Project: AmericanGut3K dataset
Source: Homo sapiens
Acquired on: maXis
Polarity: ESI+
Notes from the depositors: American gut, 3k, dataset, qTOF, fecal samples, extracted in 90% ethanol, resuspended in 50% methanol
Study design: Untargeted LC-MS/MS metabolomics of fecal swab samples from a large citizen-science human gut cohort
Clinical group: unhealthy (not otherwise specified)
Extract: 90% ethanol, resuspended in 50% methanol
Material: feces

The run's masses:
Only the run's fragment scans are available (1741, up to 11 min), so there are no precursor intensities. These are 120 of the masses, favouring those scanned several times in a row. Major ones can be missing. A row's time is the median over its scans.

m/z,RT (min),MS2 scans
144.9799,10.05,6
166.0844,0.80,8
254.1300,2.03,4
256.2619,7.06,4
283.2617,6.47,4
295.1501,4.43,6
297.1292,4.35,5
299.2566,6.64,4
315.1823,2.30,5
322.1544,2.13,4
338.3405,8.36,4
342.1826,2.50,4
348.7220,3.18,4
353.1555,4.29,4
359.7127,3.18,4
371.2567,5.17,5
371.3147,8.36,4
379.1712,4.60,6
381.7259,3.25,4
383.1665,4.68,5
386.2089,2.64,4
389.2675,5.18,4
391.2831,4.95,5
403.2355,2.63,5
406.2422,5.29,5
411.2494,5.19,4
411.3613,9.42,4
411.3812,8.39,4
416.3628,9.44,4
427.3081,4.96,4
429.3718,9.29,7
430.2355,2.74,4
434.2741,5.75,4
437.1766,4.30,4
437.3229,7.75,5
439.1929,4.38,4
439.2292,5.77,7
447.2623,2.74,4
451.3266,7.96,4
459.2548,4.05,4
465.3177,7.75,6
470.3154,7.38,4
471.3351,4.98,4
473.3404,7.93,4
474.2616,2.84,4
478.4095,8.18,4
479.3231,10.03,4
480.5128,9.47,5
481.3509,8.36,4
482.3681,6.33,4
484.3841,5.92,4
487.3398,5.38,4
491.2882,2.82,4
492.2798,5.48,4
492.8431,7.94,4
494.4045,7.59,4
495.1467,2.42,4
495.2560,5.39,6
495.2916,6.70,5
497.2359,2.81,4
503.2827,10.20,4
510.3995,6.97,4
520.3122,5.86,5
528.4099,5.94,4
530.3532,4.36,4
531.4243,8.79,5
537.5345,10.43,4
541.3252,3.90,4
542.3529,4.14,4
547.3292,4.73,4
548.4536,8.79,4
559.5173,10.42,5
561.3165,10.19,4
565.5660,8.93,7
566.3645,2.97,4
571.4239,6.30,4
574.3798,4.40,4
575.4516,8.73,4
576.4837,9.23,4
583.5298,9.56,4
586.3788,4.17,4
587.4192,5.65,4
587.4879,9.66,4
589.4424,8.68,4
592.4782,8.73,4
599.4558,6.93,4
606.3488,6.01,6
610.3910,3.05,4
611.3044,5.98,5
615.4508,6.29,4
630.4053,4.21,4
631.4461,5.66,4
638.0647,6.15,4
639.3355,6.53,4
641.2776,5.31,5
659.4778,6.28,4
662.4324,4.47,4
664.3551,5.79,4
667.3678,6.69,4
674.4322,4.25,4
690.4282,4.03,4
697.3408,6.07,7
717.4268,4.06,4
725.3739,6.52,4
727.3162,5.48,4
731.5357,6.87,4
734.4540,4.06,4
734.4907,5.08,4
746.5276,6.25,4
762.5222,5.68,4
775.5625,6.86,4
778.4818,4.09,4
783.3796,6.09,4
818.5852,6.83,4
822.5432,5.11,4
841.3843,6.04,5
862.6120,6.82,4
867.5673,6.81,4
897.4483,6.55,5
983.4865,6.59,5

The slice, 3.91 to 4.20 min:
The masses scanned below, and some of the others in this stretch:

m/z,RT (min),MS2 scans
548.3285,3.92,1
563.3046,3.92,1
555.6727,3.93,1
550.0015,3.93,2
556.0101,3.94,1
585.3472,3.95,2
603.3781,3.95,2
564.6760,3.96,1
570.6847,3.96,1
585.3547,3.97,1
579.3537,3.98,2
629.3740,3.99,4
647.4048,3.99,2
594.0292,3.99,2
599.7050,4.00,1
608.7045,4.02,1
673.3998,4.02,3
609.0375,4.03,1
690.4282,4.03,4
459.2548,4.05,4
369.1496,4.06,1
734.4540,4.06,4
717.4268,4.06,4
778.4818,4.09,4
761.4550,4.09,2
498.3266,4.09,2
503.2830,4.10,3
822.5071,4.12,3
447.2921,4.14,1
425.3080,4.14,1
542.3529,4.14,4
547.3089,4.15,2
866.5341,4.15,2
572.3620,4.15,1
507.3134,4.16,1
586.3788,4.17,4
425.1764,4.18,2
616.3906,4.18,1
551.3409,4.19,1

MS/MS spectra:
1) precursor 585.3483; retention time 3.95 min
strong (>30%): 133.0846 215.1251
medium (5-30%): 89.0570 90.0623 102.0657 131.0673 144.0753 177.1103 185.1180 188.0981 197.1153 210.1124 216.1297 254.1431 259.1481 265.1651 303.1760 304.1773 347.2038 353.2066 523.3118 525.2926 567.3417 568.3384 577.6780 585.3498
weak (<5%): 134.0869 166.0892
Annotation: Tentative composition C27H53O13+. This scan alone may not settle the call. Some main peaks are unassigned, so the spectrum may be mixed.

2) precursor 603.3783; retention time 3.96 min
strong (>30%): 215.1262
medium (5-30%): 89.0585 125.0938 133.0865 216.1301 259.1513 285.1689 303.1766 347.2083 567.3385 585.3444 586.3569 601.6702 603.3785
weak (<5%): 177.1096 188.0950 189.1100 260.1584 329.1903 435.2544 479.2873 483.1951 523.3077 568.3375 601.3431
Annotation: By mass alone: 89.0585 C4H9O2+.

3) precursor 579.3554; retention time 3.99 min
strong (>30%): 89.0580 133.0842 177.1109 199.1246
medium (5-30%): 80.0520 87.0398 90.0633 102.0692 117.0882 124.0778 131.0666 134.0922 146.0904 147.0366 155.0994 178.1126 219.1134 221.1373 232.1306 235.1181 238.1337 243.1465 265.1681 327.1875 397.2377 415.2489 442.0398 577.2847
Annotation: Tentative composition C32H51O9+. This scan alone may not settle the call. Some main peaks are unassigned, so the spectrum may be mixed.

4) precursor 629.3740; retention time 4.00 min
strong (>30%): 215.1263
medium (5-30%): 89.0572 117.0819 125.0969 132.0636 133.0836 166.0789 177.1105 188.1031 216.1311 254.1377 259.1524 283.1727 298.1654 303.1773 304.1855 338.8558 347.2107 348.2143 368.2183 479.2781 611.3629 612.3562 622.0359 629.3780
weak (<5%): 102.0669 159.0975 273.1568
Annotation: Likely formula C29H56O14 ([M+H]+, ion C29H57O14+). This scan alone may not settle the call. Confidence 0.74.
Peak formulas, by exact mass:
215.1263 C11H19O4+
259.1524 C13H23O5+
283.1727 C12H27O7+
611.3629 C29H55O13+ loss of H2O
629.3780 C29H57O14+ precursor
Possible structures for C29H56O14 [M+H]+ (probability):
C#CCOCCOCCOCCOCCOCCOCCOCCOCCOCCOCCOCCOCCOCCO 0.27
something else 0.73

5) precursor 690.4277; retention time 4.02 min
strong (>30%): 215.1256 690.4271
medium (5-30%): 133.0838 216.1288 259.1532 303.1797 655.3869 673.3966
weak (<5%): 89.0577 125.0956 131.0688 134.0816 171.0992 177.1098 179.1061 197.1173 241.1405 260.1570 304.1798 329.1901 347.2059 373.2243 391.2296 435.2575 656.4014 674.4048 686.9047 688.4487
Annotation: Tentative composition C31H64NO15+. This ion alone may not settle the call.

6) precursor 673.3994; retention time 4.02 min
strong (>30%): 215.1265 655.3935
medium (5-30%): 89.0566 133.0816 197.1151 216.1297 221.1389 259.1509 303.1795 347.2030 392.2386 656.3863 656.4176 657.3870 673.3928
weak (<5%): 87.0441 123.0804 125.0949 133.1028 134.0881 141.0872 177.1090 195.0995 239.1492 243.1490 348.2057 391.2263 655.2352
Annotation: Tentative composition C31H61O15+. This scan alone may not settle the call.

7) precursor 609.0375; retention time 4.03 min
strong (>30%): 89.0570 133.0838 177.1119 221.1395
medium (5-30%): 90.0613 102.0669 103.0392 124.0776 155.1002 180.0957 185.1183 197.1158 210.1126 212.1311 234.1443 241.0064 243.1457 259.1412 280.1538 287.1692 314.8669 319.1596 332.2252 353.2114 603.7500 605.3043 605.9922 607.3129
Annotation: By mass alone: 103.0392 C4H7O3+.

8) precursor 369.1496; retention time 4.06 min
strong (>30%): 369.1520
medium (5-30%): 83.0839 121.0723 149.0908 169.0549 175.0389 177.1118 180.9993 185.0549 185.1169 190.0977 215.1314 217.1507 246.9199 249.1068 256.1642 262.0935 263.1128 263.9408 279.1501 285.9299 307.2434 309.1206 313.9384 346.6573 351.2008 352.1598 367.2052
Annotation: Tentative composition C16H26NaO8+. This scan alone may not settle the call.

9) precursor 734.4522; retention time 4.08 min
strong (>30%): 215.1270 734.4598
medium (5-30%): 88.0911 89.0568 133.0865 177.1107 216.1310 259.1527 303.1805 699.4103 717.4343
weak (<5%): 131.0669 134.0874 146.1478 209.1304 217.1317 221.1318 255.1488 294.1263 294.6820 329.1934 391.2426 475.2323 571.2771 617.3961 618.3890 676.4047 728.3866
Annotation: Likely formula C33H64O16 ([M+NH4]+, ion C33H68NO16+). Confidence 0.89.
Peak formulas, by exact mass:
215.1270 C11H19O4+
259.1527 C13H23O5+
303.1805 C15H27O6+
329.1934 C17H29O6+
699.4103 C33H63O15+ loss of H2O + NH3
734.4598 C33H68NO16+ precursor
Possible structures for C33H64O16 [M+NH4]+ (probability):
O=C(O)CCCCCCCC(=O)OCCOCCOCCOCCOCCOCCOCCOCCOCCOCCOCCOCCO (in silico) 0.19
something else 0.81

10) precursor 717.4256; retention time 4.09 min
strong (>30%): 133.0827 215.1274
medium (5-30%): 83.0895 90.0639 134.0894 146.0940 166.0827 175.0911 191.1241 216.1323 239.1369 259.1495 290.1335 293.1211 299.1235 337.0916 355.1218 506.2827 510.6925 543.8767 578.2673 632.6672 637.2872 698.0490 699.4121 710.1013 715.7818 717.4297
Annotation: Elutes with scan 9, and the two masses fit one molecule, C33H64O16, as [M+NH4]+ there and [M+H]+ here. The ion is then C33H65O16+.
Peak formulas, by exact mass:
215.1274 C11H19O4+
293.1211 C12H21O8+
337.0916 C16H17O8+
355.1218 C13H23O11+
699.4121 C33H63O15+ loss of H2O
717.4297 C33H65O16+ precursor

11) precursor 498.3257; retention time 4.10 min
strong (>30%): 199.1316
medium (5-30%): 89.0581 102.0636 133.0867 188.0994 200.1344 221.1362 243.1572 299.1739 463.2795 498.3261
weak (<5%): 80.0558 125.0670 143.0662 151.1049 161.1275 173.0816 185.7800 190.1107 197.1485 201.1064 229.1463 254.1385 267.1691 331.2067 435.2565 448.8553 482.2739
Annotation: Tentative composition C23H48NO10+. This scan alone may not settle the call. Confidence 0.75.
Peak formulas, by exact mass:
199.1316 C11H19O3+
243.1572 C13H23O4+
498.3261 C23H48NO10+ precursor

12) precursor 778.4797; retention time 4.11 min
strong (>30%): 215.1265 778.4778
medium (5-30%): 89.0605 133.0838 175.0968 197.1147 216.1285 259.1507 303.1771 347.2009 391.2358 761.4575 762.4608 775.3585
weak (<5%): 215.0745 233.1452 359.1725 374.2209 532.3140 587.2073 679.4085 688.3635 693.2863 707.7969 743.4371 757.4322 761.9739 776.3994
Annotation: Likely formula C35H68O17 ([M+NH4]+, ion C35H72NO17+). This scan alone may not settle the call. Confidence 0.88.
Peak formulas, by exact mass:
89.0605 C4H9O2+
175.0968 C8H15O4+
215.1265 C11H19O4+
347.2009 C24H27O2+
679.4085 C30H63O16+ loss of C5H9NO
743.4371 C35H67O16+ loss of H2O + NH3
778.4778 C35H72NO17+ precursor
Possible structures for C35H68O17 [M+NH4]+ (probability):
O=C(O)CCCCCCCC(=O)OCCOCCOCCOCCOCCOCCOCCOCCOCCOCCOCCOCCOCCO (in silico) 0.17
something else 0.83

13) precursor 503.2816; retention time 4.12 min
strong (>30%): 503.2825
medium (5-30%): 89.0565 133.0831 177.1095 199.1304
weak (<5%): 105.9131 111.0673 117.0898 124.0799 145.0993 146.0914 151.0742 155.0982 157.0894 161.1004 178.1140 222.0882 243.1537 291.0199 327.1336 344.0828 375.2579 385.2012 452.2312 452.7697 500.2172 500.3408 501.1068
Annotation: Tentative composition C23H44NaO10+. This ion alone may not settle the call.

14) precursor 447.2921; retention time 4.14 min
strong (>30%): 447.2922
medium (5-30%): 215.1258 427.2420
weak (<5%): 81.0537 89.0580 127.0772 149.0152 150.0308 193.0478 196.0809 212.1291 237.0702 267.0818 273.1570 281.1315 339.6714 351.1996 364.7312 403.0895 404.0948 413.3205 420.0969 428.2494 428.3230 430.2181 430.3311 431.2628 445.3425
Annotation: Tentative composition C21H44NaO8+. This ion alone may not settle the call.

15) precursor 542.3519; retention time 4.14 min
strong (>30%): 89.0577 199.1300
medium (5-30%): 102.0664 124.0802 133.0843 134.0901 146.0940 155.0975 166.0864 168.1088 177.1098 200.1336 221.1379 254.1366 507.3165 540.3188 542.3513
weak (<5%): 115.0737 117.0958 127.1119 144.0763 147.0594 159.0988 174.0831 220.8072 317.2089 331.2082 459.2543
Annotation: Tentative composition C25H52NO11+. This scan alone may not settle the call. Some main peaks are unassigned, so the spectrum may be mixed.

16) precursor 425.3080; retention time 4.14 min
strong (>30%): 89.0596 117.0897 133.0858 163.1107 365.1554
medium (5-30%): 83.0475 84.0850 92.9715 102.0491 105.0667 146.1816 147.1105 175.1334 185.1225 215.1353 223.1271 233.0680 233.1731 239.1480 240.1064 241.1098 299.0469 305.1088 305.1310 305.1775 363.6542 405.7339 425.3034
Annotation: Tentative composition C21H45O8+. This scan alone may not settle the call.

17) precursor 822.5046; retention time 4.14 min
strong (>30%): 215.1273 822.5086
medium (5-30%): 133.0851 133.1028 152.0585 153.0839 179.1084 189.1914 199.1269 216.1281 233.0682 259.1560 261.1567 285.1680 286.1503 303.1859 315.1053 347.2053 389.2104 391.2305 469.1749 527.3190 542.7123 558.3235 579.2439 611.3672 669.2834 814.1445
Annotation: Likely formula C37H72O18 ([M+NH4]+, ion C37H76NO18+). This scan alone may not settle the call. Confidence 0.88.
Peak formulas, by exact mass:
215.1273 C11H19O4+
285.1680 C15H25O5+
286.1503 C10H24NO8+
315.1053 C14H19O8+
347.2053 C17H31O7+
389.2104 C26H29O3+
391.2305 C19H35O8+
469.1749 C15H33O16+
822.5086 C37H76NO18+ precursor
Possible structures for C37H72O18 [M+NH4]+ (probability):
O=C(O)CCCCCCCC(=O)OCCOCCOCCOCCOCCOCCOCCOCCOCCOCCOCCOCCOCCOCCO (in silico) 0.14
something else 0.86

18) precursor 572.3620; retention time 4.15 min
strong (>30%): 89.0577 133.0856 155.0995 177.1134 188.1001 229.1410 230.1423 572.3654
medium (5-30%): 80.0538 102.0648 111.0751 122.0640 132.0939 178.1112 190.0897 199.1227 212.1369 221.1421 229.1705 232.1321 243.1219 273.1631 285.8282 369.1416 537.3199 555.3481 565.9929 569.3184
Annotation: Tentative composition C26H54NO12+. This scan alone may not settle the call. Some main peaks are unassigned, so the spectrum may be mixed.

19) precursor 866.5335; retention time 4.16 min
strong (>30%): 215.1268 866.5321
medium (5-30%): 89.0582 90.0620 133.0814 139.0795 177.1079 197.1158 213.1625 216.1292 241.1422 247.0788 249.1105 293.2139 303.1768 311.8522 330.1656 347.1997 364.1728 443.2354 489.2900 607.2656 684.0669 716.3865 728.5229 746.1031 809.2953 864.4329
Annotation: Likely formula C39H76O19 ([M+NH4]+, ion C39H80NO19+). This scan alone may not settle the call. Confidence 0.86.
Peak formulas, by exact mass:
197.1158 C11H17O3+
213.1625 C16H21+
215.1268 C11H19O4+
241.1422 C13H21O4+
249.1105 C14H17O4+
347.1997 C24H27O2+
364.1728 C19H26NO6+
443.2354 C33H31O+
489.2900 C21H45O12+
866.5321 C39H80NO19+ precursor
Possible structures for C39H76O19 [M+NH4]+ (probability):
O=C(O)CCCCCCCC(=O)OCCOCCOCCOCCOCCOCCOCCOCCOCCOCCOCCOCCOCCOCCOCCO (in silico) 0.17
something else 0.83

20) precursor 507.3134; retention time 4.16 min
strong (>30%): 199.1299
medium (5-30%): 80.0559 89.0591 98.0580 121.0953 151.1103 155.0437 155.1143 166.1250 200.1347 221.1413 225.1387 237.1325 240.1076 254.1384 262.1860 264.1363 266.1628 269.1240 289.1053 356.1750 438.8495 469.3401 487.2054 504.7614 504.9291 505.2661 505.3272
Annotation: By mass alone: 89.0591 C4H9O2+.

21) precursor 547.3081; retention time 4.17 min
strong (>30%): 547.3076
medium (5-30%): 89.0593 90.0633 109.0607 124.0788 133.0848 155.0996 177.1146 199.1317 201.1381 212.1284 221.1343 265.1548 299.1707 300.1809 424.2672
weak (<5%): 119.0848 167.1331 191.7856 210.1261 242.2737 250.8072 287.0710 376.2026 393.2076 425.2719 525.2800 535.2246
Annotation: Tentative composition C27H47O11+. This scan alone may not settle the call.

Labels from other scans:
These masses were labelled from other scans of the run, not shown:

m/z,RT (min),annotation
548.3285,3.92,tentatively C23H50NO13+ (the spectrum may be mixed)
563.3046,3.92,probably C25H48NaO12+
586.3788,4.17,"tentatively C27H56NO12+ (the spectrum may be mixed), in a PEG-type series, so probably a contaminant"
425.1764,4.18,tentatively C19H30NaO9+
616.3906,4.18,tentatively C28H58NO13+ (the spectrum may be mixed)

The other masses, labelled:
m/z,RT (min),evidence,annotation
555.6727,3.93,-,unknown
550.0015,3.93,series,"likely an ethoxylated polymer, one of a series with steps of C2H4O"
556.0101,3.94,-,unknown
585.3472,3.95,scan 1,"tentatively C27H53O13+ (the spectrum may be mixed), in a PEG-type series, so probably a contaminant"
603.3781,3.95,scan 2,unknown
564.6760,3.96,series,"likely an ethoxylated polymer, one of a series with steps of C2H4O"
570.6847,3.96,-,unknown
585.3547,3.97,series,"likely an ethoxylated polymer, one of a series with steps of C2H4O"
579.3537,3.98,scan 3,"tentatively C32H51O9+ (the spectrum may be mixed), in a PEG-type series, so probably a contaminant"
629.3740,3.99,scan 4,"probably C29H56O14 [M+H]+, in a PEG-type series, so probably a contaminant"
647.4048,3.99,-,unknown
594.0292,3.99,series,"likely an ethoxylated polymer, one of a series with steps of C2H4O"
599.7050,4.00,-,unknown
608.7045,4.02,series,"likely an ethoxylated polymer, one of a series with steps of C2H4O"
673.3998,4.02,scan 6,"tentatively C31H61O15+, in a PEG-type series, so probably a contaminant"
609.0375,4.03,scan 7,unknown
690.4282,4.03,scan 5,"tentatively C31H64NO15+, in a PEG-type series, so probably a contaminant"
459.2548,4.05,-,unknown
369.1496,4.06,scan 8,tentatively C16H26NaO8+
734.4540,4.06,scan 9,"probably C33H64O16 [M+NH4]+, in a PEG-type series, so probably a contaminant"
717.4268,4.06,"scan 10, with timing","probably [M+H]+ of the molecule that gives 734.4540 (C33H64O16), in a PEG-type series, so probably a contaminant"
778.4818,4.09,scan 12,"probably C35H68O17 [M+NH4]+, in a PEG-type series, so probably a contaminant"
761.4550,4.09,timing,"probably [M+H]+ of the molecule that gives 778.4818 (C35H68O17), in a PEG-type series, so probably a contaminant"
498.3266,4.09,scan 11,"tentatively C23H48NO10+, in a PEG-type series, so probably a contaminant"
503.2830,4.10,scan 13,tentatively C23H44NaO10+
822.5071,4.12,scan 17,"probably C37H72O18 [M+NH4]+, in a PEG-type series, so probably a contaminant"
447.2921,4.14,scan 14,tentatively C21H44NaO8+
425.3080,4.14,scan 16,tentatively C21H45O8+
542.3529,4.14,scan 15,"tentatively C25H52NO11+ (the spectrum may be mixed), in a PEG-type series, so probably a contaminant"
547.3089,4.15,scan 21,tentatively C27H47O11+
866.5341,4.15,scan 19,"probably C39H76O19 [M+NH4]+, in a PEG-type series, so probably a contaminant"
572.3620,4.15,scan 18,tentatively C26H54NO12+ (the spectrum may be mixed)
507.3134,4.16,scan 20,unknown
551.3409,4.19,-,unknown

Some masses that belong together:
- At 4.06 min, 2 masses probably come from one molecule, C33H64O16, in a PEG-type series, so probably a contaminant: 734.4540 [M+NH4]+ and 717.4268 [M+H]+.
- At 4.09 min, 2 masses probably come from one molecule, C35H68O17, in a PEG-type series, so probably a contaminant: 778.4818 [M+NH4]+ and 761.4550 [M+H]+.